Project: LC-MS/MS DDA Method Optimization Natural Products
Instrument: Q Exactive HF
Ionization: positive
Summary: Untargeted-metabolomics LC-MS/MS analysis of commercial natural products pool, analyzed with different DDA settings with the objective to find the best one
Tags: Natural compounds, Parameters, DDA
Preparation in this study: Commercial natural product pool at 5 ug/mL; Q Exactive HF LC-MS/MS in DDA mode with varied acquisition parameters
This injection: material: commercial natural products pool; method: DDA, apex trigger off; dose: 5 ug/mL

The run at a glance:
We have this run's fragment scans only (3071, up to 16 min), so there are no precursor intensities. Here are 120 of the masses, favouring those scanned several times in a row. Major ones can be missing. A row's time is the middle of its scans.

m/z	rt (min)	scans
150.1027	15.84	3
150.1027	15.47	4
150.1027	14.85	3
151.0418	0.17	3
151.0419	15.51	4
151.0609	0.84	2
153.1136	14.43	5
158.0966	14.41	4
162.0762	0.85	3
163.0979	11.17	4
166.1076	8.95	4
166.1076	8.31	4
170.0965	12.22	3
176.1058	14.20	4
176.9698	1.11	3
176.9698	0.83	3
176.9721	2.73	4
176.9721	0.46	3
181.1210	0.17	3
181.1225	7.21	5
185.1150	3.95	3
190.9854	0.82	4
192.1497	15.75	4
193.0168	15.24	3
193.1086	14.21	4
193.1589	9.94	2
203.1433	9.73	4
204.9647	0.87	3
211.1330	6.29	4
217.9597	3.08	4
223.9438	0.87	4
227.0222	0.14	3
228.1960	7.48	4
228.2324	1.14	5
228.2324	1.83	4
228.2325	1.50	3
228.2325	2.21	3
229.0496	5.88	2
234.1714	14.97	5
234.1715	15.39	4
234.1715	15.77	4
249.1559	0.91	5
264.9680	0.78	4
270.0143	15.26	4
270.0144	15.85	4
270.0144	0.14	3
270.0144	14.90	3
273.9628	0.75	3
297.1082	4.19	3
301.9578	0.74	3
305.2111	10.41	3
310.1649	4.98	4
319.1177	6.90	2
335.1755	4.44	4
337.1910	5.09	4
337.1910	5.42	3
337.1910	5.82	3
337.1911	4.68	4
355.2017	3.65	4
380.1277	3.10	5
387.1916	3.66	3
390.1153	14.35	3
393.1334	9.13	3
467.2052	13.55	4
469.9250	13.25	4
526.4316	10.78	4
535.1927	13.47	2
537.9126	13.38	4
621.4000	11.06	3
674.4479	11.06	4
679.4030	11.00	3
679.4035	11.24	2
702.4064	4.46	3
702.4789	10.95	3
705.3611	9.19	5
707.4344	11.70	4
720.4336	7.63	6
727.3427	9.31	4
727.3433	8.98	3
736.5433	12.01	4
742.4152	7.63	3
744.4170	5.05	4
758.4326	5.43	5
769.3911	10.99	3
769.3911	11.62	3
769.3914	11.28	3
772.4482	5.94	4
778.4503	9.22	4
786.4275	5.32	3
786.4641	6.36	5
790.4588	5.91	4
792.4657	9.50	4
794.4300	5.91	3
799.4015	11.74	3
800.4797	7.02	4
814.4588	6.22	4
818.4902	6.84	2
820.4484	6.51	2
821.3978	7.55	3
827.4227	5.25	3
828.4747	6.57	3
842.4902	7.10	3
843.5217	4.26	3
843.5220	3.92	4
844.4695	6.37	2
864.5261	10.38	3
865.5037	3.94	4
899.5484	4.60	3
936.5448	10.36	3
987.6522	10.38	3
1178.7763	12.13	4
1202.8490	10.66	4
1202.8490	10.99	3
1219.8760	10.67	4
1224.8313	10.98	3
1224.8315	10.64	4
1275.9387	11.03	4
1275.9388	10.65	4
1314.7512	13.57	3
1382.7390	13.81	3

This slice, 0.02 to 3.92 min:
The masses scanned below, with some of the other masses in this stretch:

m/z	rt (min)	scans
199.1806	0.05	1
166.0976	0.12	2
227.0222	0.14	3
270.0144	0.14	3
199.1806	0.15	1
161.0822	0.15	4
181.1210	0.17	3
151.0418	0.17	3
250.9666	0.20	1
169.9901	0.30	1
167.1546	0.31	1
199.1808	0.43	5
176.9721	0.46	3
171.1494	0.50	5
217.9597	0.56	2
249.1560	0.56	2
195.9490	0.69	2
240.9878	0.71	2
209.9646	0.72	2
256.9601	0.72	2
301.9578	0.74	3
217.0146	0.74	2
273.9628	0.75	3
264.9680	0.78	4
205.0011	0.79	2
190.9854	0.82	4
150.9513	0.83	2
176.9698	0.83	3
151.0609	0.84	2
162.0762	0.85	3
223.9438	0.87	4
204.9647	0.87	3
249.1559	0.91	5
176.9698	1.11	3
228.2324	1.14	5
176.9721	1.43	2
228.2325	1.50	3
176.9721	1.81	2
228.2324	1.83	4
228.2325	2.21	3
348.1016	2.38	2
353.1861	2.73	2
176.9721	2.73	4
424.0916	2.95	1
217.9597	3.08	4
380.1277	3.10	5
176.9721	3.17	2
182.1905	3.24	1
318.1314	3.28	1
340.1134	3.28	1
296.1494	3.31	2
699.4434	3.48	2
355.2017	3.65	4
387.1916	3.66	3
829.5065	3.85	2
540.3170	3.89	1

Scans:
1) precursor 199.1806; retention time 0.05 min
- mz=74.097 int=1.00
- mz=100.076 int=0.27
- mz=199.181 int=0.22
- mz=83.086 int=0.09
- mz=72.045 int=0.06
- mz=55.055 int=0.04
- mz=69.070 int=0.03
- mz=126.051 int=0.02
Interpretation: C11H23N2O+; most likely C11H22N2O as [M+H]+. No structure assigned. Class: Organic carbonic acids and derivatives.
Possible structures for C11H22N2O [M+H]+ (probability): 3-cyclohexyl-1,1-diethylurea, CCN(CC)C(=O)NC1CCCCC1 (20%); other (80%)
Fragment ions: 199.181 = C11H23N2O+ precursor; 100.076 = C5H10NO+ loss of C6H13N; 83.086 = C6H11+; 74.097 = C4H12N+; 72.045 = C3H6NO+

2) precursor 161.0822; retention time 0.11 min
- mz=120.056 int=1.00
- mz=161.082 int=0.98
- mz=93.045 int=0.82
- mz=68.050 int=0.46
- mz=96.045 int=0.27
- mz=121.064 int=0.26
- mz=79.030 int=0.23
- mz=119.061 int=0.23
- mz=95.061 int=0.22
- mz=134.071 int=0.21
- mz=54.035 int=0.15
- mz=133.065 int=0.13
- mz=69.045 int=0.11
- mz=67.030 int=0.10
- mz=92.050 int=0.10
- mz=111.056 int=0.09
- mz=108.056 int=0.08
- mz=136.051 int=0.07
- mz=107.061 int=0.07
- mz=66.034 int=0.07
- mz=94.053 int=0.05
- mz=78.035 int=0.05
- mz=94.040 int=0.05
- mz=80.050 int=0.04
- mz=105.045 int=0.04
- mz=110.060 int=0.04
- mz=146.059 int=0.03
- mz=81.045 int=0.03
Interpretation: Composition C8H9N4+; not identified further.
Fragment ions: 161.082 = C8H9N4+ precursor; 134.071 = C7H8N3+ loss of HCN; 121.064 = C6H7N3+•; 120.056 = C6H6N3+ loss of C2H3N; 119.061 = C7H7N2+ loss of CH2N2; 108.056 = C5H6N3+ loss of C3H3N; 107.061 = C6H7N2+ loss of C2H2N2; 95.061 = C5H7N2+ loss of C3H2N2; 94.040 = C4H4N3+ loss of C4H5N; 93.045 = C5H5N2+ loss of C3H4N2; 92.050 = C6H6N+ loss of C2H3N3; 80.050 = C5H6N+ loss of C3H3N3; 79.030 = C4H3N2+ loss of C4H6N2; 78.035 = C5H4N+ loss of C3H5N3; 69.045 = C3H5N2+ loss of C5H4N2; 68.050 = C4H6N+ loss of C4H3N3; 67.030 = C3H3N2+ loss of C5H6N2; 66.034 = C4H4N+ loss of C4H5N3; 54.035 = C3H4N+

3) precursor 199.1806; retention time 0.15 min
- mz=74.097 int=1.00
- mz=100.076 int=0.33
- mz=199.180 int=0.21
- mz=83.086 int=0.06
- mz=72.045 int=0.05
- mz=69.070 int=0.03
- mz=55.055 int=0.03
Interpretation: C11H23N2O+; most likely C11H22N2O as [M+H]+. No structure assigned. Class: Organic carbonic acids and derivatives.
Possible structures for C11H22N2O [M+H]+ (probability): 3-cyclohexyl-1,1-diethylurea, CCN(CC)C(=O)NC1CCCCC1 (20%); other (80%)
Fragment ions: 199.180 = C11H23N2O+ precursor; 100.076 = C5H10NO+ loss of C6H13N; 83.086 = C6H11+; 74.097 = C4H12N+; 72.045 = C3H6NO+

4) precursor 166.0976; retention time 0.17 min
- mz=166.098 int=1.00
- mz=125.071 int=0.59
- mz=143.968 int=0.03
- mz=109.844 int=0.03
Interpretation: Composition C8H12N3O+; not identified further.
Fragment ions: 166.098 = C8H12N3O+ precursor; 125.071 = C6H9N2O+ loss of C2H3N

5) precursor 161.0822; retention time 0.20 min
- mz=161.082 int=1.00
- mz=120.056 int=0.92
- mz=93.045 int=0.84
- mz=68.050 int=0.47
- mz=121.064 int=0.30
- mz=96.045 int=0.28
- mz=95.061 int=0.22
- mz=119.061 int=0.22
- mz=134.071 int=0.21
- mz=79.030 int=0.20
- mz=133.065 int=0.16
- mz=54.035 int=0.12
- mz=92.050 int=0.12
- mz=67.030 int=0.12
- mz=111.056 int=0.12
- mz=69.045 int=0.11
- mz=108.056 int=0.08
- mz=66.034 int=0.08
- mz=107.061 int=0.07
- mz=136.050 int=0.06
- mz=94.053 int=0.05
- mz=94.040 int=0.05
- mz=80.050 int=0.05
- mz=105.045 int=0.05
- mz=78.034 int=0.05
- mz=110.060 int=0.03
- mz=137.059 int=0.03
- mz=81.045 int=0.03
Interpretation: Composition C8H9N4+; not identified further.
Fragment ions: 161.082 = C8H9N4+ precursor; 134.071 = C7H8N3+ loss of HCN; 121.064 = C6H7N3+•; 120.056 = C6H6N3+ loss of C2H3N; 119.061 = C7H7N2+ loss of CH2N2; 108.056 = C5H6N3+ loss of C3H3N; 107.061 = C6H7N2+ loss of C2H2N2; 105.045 = C6H5N2+ loss of C2H4N2; 95.061 = C5H7N2+ loss of C3H2N2; 94.040 = C4H4N3+ loss of C4H5N; 93.045 = C5H5N2+ loss of C3H4N2; 92.050 = C6H6N+ loss of C2H3N3; 80.050 = C5H6N+ loss of C3H3N3; 79.030 = C4H3N2+ loss of C4H6N2; 78.034 = C5H4N+ loss of C3H5N3; 69.045 = C3H5N2+ loss of C5H4N2; 68.050 = C4H6N+ loss of C4H3N3; 67.030 = C3H3N2+ loss of C5H6N2; 66.034 = C4H4N+ loss of C4H5N3; 54.035 = C3H4N+

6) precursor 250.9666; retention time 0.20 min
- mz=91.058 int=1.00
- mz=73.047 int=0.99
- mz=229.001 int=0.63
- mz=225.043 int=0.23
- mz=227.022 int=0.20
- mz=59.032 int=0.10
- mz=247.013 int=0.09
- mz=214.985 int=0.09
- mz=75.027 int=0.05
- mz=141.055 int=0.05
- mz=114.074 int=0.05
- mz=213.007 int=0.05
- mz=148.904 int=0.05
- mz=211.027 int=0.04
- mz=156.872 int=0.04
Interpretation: Likely metal adduct ion.

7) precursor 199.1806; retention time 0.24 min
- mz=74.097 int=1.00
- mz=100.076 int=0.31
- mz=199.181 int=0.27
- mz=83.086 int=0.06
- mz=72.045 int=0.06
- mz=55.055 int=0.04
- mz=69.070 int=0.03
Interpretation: C11H23N2O+; most likely C11H22N2O as [M+H]+. No structure assigned. Class: Organic carbonic acids and derivatives.
Possible structures for C11H22N2O [M+H]+ (probability): 3-cyclohexyl-1,1-diethylurea, CCN(CC)C(=O)NC1CCCCC1 (20%); other (80%)
Fragment ions: 199.181 = C11H23N2O+ precursor; 100.076 = C5H10NO+ loss of C6H13N; 83.086 = C6H11+; 74.097 = C4H12N+; 72.045 = C3H6NO+; 55.055 = C4H7+

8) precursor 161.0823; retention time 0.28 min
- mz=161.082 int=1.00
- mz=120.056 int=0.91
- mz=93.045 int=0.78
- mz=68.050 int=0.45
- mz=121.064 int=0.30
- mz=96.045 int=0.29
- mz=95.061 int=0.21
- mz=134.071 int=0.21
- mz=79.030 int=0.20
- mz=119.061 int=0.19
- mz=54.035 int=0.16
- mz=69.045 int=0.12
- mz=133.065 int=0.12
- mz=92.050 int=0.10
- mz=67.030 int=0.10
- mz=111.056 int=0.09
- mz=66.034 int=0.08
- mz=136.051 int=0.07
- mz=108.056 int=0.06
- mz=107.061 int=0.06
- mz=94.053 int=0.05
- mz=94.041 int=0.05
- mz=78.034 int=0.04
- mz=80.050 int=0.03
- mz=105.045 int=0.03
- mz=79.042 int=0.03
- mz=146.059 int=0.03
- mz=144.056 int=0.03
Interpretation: Composition C8H9N4+; not identified further.
Fragment ions: 161.082 = C8H9N4+ precursor; 134.071 = C7H8N3+ loss of HCN; 121.064 = C6H7N3+•; 120.056 = C6H6N3+ loss of C2H3N; 119.061 = C7H7N2+ loss of CH2N2; 108.056 = C5H6N3+ loss of C3H3N; 107.061 = C6H7N2+ loss of C2H2N2; 95.061 = C5H7N2+ loss of C3H2N2; 94.041 = C4H4N3+ loss of C4H5N; 93.045 = C5H5N2+ loss of C3H4N2; 92.050 = C6H6N+ loss of C2H3N3; 79.030 = C4H3N2+ loss of C4H6N2; 78.034 = C5H4N+ loss of C3H5N3; 69.045 = C3H5N2+ loss of C5H4N2; 68.050 = C4H6N+ loss of C4H3N3; 67.030 = C3H3N2+ loss of C5H6N2; 66.034 = C4H4N+ loss of C4H5N3; 54.035 = C3H4N+

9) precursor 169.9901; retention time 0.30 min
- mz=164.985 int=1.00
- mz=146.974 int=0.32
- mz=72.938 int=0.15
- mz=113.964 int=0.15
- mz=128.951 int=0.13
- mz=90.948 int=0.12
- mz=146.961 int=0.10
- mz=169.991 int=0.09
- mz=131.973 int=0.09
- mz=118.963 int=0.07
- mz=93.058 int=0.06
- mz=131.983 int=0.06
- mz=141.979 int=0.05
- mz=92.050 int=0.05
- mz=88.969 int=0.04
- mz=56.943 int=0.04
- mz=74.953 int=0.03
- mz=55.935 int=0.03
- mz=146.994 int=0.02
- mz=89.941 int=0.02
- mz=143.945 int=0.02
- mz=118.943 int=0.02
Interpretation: Likely inorganic or metal-containing ion.

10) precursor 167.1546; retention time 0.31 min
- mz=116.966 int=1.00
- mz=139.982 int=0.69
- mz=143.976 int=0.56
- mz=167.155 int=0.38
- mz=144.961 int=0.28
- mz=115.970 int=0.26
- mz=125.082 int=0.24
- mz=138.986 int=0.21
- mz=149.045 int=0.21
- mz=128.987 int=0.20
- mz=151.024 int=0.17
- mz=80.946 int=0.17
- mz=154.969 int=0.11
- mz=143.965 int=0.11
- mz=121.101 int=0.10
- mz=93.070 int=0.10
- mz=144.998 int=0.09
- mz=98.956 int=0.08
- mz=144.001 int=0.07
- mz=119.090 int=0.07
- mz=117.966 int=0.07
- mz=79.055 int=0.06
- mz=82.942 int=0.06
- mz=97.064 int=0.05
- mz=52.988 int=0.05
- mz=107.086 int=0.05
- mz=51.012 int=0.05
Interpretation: By mass alone: 121.101 C9H13+, 107.086 C8H11+, 93.070 C7H9+. Formula: undetermined. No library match.

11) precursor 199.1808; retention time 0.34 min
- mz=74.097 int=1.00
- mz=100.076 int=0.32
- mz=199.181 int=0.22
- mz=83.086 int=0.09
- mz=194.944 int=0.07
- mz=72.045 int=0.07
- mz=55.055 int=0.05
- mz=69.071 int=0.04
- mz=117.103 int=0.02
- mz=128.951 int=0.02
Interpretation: C11H23N2O+; most likely C11H22N2O as [M+H]+. No structure assigned. Class: Organic carbonic acids and derivatives.
Possible structures for C11H22N2O [M+H]+ (probability): 3-cyclohexyl-1,1-diethylurea, CCN(CC)C(=O)NC1CCCCC1 (20%); other (80%)
Fragment ions: 199.181 = C11H23N2O+ precursor; 100.076 = C5H10NO+ loss of C6H13N; 83.086 = C6H11+; 74.097 = C4H12N+; 72.045 = C3H6NO+; 69.071 = C5H9+; 55.055 = C4H7+

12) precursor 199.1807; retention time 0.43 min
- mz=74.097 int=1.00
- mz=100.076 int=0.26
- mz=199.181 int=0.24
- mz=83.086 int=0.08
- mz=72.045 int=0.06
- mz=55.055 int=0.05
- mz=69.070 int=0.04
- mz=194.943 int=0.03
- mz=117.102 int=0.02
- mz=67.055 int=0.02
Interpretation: C11H23N2O+; most likely C11H22N2O as [M+H]+. No structure assigned. Class: Organic carbonic acids and derivatives.
Possible structures for C11H22N2O [M+H]+ (probability): 3-cyclohexyl-1,1-diethylurea, CCN(CC)C(=O)NC1CCCCC1 (20%); other (80%)
Fragment ions: 199.181 = C11H23N2O+ precursor; 100.076 = C5H10NO+ loss of C6H13N; 83.086 = C6H11+; 74.097 = C4H12N+; 72.045 = C3H6NO+; 69.070 = C5H9+; 55.055 = C4H7+

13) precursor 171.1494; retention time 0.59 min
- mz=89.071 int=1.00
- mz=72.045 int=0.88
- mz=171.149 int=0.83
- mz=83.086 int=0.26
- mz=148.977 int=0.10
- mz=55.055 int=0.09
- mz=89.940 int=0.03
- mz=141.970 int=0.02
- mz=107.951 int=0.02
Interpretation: C9H19N2O+; most likely C9H18N2O as [M+H]+. No structure assigned.
Possible structures for C9H18N2O [M+H]+ (probability): 3-Cyclohexyl-1,1-dimethylurea, CN(C)C(=O)NC1CCCCC1 (14%); other (86%)
Fragment ions: 171.149 = C9H19N2O+ precursor; 89.071 = C3H9N2O+ loss of C6H10; 83.086 = C6H11+ loss of C3H8N2O; 72.045 = C3H6NO+ loss of C6H13N; 55.055 = C4H7+

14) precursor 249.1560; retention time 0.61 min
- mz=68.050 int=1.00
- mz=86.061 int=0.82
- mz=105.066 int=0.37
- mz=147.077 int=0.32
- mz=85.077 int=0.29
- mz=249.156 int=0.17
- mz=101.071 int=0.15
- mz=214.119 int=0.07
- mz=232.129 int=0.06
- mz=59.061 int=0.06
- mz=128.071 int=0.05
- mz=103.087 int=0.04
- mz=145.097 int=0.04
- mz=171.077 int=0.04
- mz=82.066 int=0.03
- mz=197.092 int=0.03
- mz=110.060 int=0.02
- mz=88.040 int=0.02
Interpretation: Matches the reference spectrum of Negamycin. Formula C9H20N4O4, ion [M+H]+, structure NCC(O)CC(N)CC(=O)NN(C)CC(=O)O. Class: Organic acids and derivatives / Carboxylic acids and derivatives.
Fragment ions: 249.156 = C9H21N4O4+ precursor; 232.129 = C9H18N3O4+ loss of NH3; 214.119 = C9H16N3O3+ loss of H2O + NH3; 171.077 = C7H11N2O3+; 147.077 = C5H11N2O3+ (*CC(=O)NN(C)CC(=O)O); 145.097 = C6H13N2O2+ (*C(=O)CC(N)CC(O)CN); 128.071 = C6H10NO2+; 105.066 = C3H9N2O2+; 103.087 = C4H11N2O+ (*C(N)CC(O)CN); 101.071 = C4H9N2O+; 86.061 = C4H8NO+; 85.077 = C4H9N2+; 68.050 = C4H6N+; 59.061 = C2H7N2+

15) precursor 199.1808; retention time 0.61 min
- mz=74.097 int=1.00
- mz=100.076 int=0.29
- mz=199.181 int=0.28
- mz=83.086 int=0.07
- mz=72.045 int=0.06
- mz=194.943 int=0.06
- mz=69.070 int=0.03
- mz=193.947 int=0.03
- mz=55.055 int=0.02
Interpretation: C11H23N2O+; most likely C11H22N2O as [M+H]+. No structure assigned. Class: Organic carbonic acids and derivatives.
Possible structures for C11H22N2O [M+H]+ (probability): 3-cyclohexyl-1,1-diethylurea, CCN(CC)C(=O)NC1CCCCC1 (20%); other (80%)
Fragment ions: 199.181 = C11H23N2O+ precursor; 100.076 = C5H10NO+ loss of C6H13N; 83.086 = C6H11+; 74.097 = C4H12N+; 72.045 = C3H6NO+

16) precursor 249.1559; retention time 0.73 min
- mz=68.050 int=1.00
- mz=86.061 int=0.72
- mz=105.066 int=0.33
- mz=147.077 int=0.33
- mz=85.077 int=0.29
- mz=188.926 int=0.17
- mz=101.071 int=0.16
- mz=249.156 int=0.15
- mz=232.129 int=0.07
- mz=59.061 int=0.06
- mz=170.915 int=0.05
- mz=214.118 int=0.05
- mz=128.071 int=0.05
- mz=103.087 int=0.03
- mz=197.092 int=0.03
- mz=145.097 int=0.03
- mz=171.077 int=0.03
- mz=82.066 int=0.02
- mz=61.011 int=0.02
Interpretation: C9H20N4O4, seen as [M+H]+. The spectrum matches Negamycin, C(O)(CN)CC(N)CC(=O)NN(C)CC(=O)O (MSI level 2). (Organic acids and derivatives / Carboxylic acids and derivatives).
Fragment ions: 249.156 = C9H21N4O4+ precursor; 232.129 = C9H18N3O4+ loss of NH3; 214.118 = C9H16N3O3+ loss of H2O + NH3; 171.077 = C7H11N2O3+; 147.077 = C5H11N2O3+ (*CC(=O)NN(C)CC(=O)O); 145.097 = C6H13N2O2+ (*C(=O)CC(N)CC(O)CN); 128.071 = C6H10NO2+; 105.066 = C3H9N2O2+; 103.087 = C4H11N2O+ (*C(N)CC(O)CN); 101.071 = C4H9N2O+; 86.061 = C4H8NO+; 85.077 = C4H9N2+; 68.050 = C4H6N+; 59.061 = C2H7N2+

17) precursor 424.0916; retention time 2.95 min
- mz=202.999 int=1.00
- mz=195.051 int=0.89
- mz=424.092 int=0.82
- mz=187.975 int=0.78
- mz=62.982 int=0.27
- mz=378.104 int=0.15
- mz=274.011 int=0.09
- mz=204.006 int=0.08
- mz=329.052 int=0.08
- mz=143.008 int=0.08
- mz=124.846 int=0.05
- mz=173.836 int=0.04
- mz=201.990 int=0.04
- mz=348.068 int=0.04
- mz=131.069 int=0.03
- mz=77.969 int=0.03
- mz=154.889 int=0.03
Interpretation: Candidate ion formulas, none certain: C19H23ClN3O2S2+ 0.58. The first would be C19H22ClN3O2S2 as [M+H]+. If C19H23ClN3O2S2+: peaks explained: 378.104 C18H21ClN3O2S+, 329.052 C17H14ClN2OS+, 274.011 C12H8N3OS2+, 202.999 C11H7S2+, 195.051 C7H15O2S2+. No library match.

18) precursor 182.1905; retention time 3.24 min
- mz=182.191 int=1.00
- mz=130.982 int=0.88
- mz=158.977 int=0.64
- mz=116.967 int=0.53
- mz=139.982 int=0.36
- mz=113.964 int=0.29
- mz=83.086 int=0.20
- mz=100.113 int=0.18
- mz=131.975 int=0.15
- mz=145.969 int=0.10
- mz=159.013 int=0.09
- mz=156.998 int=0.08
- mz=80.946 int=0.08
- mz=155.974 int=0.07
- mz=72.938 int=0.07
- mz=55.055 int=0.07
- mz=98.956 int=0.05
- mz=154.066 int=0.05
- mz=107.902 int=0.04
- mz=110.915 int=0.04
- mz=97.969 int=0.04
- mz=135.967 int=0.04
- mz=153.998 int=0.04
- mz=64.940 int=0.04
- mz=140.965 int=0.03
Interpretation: Best ion formula, uncertain: C12H24N+. Some main peaks are unassigned, so the spectrum may be mixed.

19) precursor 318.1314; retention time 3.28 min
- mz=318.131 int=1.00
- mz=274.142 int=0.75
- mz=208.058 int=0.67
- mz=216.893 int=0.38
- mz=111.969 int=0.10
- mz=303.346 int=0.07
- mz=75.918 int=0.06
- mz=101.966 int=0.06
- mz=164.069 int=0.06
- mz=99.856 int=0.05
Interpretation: [M+Na]+ of C15H21NO5; best candidate, uncertain: CC12OC(=O)C1(C(O)C1C=CCCC1)NC(=O)C2CCO.
Possible structures for C15H21NO5 [M+Na]+ (probability): CC12OC(=O)C1(C(O)C1C=CCCC1)NC(=O)C2CCO (64%); CC12OCCC1C(=O)NC2(C(=O)O)C(O)C1C=CCCC1 (5%); other (31%)
Fragment ions: 318.131 = C15H21NNaO5+ precursor; 274.142 = C14H21NNaO3+ loss of CO2; 208.058 = C8H11NNaO4+; 164.069 = C7H11NNaO2+

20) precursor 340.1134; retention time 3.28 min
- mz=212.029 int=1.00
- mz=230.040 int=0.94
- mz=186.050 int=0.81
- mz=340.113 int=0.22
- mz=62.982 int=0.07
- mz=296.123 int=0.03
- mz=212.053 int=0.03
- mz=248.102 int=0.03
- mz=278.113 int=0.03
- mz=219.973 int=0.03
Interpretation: Appears at about the same time as scan 19, and together they fit one molecule, C15H21NO5, as [M+Na]+ there and [M+2Na-H]+ here. Without that clue: Candidate ion formulas, none certain: C10H24NNaO8P+ 0.68; C16H23NO3PS+ 0.11. The first would be C10H24NO8P as [M+Na]+. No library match.

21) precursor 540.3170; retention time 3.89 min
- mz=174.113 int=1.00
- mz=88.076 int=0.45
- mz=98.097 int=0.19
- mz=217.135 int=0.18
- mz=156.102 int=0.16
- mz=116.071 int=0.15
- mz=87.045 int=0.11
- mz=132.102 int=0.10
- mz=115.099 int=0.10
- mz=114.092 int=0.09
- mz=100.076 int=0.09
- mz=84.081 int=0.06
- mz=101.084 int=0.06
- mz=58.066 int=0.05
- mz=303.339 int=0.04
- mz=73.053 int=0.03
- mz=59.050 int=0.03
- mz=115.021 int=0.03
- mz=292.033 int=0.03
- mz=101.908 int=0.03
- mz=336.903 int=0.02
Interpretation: C28H46NO9+; most likely C28H45NO9 as [M+H]+. No structure assigned. Class: Organooxygen compounds.
Possible structures for C28H45NO9 [M+H]+ (probability): COC1C=CC(=O)OC(C)CC=CC=CC(O)C(C)CC(CC=O)C1OC1OC(C)C(O)C(N(C)C)C1O (16%); other (84%)
Fragment ions: 174.113 = C8H16NO3+; 156.102 = C8H14NO2+; 132.102 = C6H14NO2+; 116.071 = C5H10NO2+; 114.092 = C6H12NO+; 100.076 = C5H10NO+; 98.097 = C6H12N+; 88.076 = C4H10NO+; 87.045 = C4H7O2+; 84.081 = C5H10N+; 58.066 = C3H8N+

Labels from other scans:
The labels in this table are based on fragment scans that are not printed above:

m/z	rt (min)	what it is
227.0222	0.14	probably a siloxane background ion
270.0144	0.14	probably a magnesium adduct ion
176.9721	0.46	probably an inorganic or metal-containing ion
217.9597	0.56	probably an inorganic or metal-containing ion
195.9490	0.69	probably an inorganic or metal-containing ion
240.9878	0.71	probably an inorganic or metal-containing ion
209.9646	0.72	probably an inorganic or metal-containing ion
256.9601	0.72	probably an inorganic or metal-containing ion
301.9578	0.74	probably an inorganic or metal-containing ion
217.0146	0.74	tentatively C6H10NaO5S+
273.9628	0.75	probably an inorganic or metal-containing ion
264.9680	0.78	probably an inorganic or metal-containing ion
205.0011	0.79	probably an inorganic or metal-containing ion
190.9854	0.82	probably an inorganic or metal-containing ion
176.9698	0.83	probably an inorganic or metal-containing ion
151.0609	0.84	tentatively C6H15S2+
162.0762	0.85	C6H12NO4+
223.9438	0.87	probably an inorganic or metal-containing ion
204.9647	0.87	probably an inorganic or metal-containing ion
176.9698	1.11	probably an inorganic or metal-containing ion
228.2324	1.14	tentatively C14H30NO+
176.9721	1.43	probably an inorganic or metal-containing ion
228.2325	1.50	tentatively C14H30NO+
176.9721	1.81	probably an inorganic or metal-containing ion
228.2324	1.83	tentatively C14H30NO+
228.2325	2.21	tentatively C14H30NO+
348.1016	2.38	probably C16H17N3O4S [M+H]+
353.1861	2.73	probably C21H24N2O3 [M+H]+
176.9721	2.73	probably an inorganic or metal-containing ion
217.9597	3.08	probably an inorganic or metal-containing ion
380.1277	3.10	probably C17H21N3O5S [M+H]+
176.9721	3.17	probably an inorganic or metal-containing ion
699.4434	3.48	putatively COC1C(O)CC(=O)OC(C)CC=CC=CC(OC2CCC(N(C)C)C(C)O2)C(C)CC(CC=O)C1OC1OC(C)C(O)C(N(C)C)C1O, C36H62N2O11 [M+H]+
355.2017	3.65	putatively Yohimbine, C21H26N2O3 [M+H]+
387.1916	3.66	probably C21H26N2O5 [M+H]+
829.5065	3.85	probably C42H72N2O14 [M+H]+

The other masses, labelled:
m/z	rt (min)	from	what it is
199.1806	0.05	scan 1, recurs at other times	probably C11H22N2O [M+H]+ (perhaps background, or a peak's tail)
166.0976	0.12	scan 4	C8H12N3O+
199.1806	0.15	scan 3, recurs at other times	probably C11H22N2O [M+H]+ (perhaps background, or a peak's tail)
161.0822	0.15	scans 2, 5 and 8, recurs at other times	C8H9N4+ (perhaps background, or a peak's tail)
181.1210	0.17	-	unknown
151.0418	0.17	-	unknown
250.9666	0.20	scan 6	probably a metal adduct ion
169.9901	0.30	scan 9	probably an inorganic or metal-containing ion
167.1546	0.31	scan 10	unknown
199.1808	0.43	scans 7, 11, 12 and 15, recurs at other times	probably C11H22N2O [M+H]+ (perhaps background, or a peak's tail)
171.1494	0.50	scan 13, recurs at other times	probably C9H18N2O [M+H]+ (perhaps background, or a peak's tail)
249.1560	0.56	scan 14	putatively Negamycin, C9H20N4O4 [M+H]+
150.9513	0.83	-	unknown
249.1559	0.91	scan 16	putatively Negamycin, C9H20N4O4 [M+H]+
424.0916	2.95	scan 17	unknown
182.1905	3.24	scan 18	tentatively C12H24N+ (the spectrum may be mixed)
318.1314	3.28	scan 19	tentatively CC12OC(=O)C1(C(O)C1C=CCCC1)NC(=O)C2CCO, C15H21NO5 [M+Na]+
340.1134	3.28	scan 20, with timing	probably [M+2Na-H]+ of the molecule that gives 318.1314 (tentatively CC12OC(=O)C1(C(O)C1C=CCCC1)NC(=O)C2CCO)
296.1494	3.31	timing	probably [M+H]+ of the molecule that gives 318.1314 (tentatively CC12OC(=O)C1(C(O)C1C=CCCC1)NC(=O)C2CCO)
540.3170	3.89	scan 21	probably C28H45NO9 [M+H]+

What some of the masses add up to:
- At 3.28 min, 3 masses probably come from one molecule, tentatively CC12OC(=O)C1(C(O)C1C=CCCC1)NC(=O)C2CCO (C15H21NO5): 318.1314 [M+Na]+, 296.1494 [M+H]+ and 340.1134 [M+2Na-H]+.